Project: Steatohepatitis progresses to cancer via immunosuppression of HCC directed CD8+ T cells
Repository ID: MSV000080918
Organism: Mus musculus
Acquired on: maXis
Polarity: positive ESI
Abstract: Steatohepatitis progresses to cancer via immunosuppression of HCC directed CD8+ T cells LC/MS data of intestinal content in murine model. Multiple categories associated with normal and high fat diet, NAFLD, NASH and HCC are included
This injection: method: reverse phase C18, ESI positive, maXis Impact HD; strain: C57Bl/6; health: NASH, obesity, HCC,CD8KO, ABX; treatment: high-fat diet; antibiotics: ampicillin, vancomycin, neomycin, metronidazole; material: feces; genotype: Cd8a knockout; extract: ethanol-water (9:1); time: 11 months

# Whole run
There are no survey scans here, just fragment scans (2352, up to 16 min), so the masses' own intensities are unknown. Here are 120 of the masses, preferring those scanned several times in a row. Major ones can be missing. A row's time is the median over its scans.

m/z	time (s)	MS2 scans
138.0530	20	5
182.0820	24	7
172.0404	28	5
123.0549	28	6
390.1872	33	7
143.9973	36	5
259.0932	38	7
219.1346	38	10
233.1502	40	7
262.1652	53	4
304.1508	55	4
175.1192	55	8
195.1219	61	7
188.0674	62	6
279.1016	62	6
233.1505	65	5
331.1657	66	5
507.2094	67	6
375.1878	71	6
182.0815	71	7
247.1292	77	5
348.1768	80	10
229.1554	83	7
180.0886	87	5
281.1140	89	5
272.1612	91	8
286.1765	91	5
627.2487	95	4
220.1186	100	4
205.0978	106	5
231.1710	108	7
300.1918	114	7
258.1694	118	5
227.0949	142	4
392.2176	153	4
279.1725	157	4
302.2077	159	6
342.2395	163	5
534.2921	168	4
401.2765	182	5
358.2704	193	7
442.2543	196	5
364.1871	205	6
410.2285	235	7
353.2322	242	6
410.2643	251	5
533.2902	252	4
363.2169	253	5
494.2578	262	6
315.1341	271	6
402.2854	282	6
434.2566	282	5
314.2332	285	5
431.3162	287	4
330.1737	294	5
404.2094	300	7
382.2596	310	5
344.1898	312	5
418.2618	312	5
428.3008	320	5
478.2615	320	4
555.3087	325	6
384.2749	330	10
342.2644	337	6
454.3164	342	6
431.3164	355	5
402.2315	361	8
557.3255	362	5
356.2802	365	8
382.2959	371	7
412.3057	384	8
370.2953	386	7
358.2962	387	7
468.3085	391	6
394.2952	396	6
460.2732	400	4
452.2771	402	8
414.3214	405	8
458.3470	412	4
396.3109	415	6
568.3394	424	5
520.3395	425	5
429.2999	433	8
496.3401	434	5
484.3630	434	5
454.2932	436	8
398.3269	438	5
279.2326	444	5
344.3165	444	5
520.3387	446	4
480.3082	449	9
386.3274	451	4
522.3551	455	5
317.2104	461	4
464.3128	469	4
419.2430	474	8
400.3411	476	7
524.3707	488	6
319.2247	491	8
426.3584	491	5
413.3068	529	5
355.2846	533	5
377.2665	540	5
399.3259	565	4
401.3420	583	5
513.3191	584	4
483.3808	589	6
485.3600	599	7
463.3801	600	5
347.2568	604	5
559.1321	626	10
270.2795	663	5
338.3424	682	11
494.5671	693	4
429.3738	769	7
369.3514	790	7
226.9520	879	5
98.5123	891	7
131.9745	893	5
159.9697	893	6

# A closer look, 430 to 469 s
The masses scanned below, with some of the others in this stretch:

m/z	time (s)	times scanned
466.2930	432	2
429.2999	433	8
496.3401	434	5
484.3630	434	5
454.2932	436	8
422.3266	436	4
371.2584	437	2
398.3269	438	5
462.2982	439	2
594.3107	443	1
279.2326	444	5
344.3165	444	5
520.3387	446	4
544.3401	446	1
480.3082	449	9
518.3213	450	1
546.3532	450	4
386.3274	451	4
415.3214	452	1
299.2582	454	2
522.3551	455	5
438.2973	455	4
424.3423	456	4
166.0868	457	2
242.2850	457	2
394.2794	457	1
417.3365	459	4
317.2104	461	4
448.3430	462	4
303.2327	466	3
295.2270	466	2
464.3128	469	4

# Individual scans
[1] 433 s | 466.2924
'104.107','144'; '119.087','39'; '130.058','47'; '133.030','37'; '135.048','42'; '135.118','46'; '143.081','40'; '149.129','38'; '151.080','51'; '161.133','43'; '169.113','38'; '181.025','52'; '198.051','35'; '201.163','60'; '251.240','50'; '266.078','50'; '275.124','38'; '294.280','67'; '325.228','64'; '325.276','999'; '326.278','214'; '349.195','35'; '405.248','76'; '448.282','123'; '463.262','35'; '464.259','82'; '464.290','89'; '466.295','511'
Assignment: Lipid: LPE 17:1 (C22H44NO7P, [M+H]+).

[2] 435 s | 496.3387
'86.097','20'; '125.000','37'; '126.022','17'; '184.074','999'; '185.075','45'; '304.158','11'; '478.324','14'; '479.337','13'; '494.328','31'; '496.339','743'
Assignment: Ion formula C24H51NO7P+; adduct and structure open. Class: Glycerophospholipids.

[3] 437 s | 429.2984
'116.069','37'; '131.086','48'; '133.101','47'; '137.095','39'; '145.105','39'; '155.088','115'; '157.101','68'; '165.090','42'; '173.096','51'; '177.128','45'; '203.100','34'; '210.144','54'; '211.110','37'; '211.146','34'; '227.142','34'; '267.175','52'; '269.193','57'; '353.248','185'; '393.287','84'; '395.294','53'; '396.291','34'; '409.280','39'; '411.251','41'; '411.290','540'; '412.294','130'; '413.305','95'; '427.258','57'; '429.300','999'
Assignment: Assigned ions: 411.290 C27H39O3+, 353.248 C24H33O2+, 269.193 C19H25O+, 267.175 C19H23O+, 173.096 C12H13O+, 157.101 C12H13+. Ion formula C27H41O4+; adduct and structure open.

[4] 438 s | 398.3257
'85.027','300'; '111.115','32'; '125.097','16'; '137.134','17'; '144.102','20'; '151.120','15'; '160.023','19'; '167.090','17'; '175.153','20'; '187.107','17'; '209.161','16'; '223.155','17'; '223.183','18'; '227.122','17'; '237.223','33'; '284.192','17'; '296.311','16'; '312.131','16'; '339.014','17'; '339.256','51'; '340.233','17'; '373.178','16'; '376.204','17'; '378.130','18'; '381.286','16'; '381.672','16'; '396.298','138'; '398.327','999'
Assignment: Fragments are those of a acylcarnitine. Mass fits CAR 16:1, C23H43NO4, as [M+H]+.

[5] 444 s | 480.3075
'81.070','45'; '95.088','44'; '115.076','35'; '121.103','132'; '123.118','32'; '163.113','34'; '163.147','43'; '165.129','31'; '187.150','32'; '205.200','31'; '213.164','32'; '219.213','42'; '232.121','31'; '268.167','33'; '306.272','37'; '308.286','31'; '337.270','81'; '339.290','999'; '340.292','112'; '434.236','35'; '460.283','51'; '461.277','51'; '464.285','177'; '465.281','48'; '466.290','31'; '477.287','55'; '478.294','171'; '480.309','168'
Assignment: [M+H]+ of LPE 18:1, C23H46NO7P (rule-based lipid annotation).

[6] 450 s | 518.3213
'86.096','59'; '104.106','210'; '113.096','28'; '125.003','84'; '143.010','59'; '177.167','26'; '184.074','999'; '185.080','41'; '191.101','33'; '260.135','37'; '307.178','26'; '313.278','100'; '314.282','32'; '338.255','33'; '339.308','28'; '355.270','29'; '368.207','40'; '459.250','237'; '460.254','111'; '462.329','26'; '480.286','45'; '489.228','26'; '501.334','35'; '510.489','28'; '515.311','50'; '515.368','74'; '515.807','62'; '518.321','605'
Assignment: Ion formula C24H50NNaO7P+; adduct and structure open.

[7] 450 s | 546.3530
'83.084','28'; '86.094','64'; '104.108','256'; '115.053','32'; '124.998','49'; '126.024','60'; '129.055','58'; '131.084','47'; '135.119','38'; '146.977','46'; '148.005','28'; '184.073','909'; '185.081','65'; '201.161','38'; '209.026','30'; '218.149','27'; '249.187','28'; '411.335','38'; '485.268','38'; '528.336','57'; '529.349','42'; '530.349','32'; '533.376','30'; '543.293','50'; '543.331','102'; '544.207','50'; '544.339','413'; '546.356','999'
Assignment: A weak lead: LPC 20:3, C28H52NO7P, [M+H]+.

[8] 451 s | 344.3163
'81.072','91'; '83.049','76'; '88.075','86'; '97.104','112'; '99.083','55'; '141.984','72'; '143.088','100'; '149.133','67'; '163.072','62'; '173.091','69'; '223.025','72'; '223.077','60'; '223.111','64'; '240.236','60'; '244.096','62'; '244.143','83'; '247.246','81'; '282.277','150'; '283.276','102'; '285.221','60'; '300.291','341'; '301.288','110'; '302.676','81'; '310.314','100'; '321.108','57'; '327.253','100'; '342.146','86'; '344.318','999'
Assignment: Peaks explained: 300.291 C18H38NO2+, 282.277 C18H36NO+, 88.075 C4H10NO+. Best ion formula, uncertain: C20H42NO3+.

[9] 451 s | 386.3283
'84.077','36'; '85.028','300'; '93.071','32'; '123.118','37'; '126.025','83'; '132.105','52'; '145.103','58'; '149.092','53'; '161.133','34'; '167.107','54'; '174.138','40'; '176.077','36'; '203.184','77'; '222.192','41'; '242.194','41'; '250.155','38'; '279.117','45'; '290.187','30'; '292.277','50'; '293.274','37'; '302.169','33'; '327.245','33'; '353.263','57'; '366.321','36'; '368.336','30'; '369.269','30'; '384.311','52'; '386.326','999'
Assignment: Best ion formula, uncertain: C22H44NO4+. This scan alone may not settle the call.

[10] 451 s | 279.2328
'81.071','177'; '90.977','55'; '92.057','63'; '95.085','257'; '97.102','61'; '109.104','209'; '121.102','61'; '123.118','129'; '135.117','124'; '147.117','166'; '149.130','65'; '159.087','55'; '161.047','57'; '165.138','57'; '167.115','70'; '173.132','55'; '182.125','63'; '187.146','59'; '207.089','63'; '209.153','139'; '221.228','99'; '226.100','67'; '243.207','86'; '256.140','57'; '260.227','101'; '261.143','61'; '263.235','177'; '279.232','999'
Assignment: Assigned product ions: 209.153 C13H21O2+, 147.117 C11H15+, 135.117 C10H15+, 123.118 C9H15+, 95.085 C7H11+, 81.071 C6H9+. Ion formula C18H31O2+; adduct and structure open.

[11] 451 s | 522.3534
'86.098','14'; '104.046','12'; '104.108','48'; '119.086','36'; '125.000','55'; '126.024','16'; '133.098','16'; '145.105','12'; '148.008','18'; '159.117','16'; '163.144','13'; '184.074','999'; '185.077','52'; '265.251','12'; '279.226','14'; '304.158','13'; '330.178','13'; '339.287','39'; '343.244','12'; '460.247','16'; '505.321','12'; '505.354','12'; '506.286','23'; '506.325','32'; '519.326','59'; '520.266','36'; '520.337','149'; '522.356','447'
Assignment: Level 3: LPC 18:1 | C26H52NO7P | [M+H]+. Double-bond position and branching are not determined.

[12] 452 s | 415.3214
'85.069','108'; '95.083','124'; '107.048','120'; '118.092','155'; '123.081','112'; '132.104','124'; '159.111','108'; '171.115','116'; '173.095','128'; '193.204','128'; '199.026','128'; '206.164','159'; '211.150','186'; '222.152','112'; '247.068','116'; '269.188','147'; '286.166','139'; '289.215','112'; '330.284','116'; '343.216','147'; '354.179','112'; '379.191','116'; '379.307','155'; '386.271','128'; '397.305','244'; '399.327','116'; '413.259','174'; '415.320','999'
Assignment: Fragments: 269.188 C19H25O+, 211.150 C16H19+, 173.095 C12H13O+. Best ion formula, uncertain: C27H43O3+. Some main peaks are unassigned, so the spectrum may be mixed.

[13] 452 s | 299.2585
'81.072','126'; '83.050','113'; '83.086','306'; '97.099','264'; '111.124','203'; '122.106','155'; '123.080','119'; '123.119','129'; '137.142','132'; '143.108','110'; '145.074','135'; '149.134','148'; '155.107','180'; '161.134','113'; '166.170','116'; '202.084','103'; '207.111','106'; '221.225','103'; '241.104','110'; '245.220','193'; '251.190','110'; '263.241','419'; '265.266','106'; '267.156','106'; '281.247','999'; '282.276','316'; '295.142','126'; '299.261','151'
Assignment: Mass differences fit H2O to 281.247. Best ion formula, uncertain: C18H35O3+.

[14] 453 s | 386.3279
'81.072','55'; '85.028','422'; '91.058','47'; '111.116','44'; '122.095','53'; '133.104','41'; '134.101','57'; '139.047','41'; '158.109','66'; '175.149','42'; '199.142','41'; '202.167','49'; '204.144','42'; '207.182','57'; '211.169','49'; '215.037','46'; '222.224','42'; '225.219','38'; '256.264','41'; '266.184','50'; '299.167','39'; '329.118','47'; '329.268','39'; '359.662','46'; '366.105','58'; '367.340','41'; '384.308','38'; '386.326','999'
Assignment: Best ion formula, uncertain: C22H44NO4+. This scan alone may not settle the call.

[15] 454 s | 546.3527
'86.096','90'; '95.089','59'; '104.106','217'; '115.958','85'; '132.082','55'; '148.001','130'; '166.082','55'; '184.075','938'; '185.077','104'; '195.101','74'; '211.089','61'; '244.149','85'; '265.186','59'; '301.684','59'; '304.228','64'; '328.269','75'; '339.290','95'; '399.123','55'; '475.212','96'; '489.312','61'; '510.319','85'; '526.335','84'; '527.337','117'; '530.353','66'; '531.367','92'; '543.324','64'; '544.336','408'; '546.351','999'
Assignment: Lipid: LPC 20:3 (C28H52NO7P, [M+H]+).

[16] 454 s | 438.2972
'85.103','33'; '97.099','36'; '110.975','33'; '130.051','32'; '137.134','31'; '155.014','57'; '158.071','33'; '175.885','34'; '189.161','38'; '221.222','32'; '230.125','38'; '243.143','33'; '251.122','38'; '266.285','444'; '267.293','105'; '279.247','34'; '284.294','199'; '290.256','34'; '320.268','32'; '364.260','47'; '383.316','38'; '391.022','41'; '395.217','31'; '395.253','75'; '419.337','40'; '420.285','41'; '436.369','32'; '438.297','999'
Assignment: Likely formula C21H44NO6P ([M+H]+, ion C21H45NO6P+).

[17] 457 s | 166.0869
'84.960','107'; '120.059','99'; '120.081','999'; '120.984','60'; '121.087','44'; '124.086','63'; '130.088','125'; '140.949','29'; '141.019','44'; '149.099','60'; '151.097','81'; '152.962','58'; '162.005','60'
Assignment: Likely formula C9H11NO2 ([M+H]+, ion C9H12NO2+).
Chance of each structure for C9H11NO2 [M+H]+: Phenylalanine, NC(Cc1ccccc1)C(=O)O: 0.16; 2,3,5,6-tetrahydro-1H-indole-2-carboxylic acid, O=C(O)C1CC2=CCCC=C2N1: 0.03; none of these: 0.81

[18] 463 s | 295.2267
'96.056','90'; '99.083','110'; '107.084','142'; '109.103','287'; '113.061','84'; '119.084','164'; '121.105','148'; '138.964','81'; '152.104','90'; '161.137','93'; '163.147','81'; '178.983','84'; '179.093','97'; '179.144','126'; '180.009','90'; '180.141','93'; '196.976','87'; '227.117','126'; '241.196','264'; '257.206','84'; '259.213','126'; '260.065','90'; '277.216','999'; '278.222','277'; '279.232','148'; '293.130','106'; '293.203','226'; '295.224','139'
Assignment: Assigned ions: 277.216 C18H29O2+, 241.196 C18H25+, 119.084 C9H11+, 107.084 C8H11+. Ion formula C18H31O3+; adduct and structure open.

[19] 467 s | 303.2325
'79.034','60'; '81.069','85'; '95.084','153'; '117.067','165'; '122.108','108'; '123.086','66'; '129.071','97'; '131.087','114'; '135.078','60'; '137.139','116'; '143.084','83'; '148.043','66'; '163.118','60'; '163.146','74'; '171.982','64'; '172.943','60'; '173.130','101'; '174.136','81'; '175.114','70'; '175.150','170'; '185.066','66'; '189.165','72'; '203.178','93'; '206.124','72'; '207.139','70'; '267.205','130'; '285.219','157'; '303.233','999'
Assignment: Peaks explained: 285.219 C20H29O+, 131.087 C10H11+, 129.071 C10H9+, 95.084 C7H11+. Ion formula C20H31O2+; adduct and structure open.

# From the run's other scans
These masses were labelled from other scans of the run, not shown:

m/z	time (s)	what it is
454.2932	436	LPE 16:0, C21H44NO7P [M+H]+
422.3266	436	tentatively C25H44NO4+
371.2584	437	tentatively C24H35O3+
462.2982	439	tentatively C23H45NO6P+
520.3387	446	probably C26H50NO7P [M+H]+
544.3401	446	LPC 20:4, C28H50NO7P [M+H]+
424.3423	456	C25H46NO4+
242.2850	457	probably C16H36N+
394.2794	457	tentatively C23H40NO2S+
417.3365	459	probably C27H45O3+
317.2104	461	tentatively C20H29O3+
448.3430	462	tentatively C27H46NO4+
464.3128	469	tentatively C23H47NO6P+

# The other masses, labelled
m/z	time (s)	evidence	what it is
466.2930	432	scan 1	LPE 17:1, C22H44NO7P [M+H]+
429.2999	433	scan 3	C27H41O4+
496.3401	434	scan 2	C24H51NO7P+
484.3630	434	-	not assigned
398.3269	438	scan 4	CAR 16:1, C23H43NO4 [M+H]+
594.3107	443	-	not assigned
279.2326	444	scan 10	probably C18H31O2+
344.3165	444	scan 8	tentatively C20H42NO3+
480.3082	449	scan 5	LPE 18:1, C23H46NO7P [M+H]+
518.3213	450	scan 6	C24H50NNaO7P+
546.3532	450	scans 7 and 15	LPC 20:3, C28H52NO7P [M+H]+
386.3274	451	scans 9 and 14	tentatively C22H44NO4+
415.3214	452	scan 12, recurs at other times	tentatively C27H43O3+ (the spectrum may be mixed) (perhaps background, or a peak's tail)
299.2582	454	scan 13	tentatively C18H35O3+
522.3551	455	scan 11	LPC 18:1, C26H52NO7P [M+H]+
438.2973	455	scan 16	probably C21H44NO6P [M+H]+
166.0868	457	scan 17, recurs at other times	probably C9H11NO2 [M+H]+ (perhaps background, or a peak's tail)
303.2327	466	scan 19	probably C20H31O2+
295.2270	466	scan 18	C18H31O3+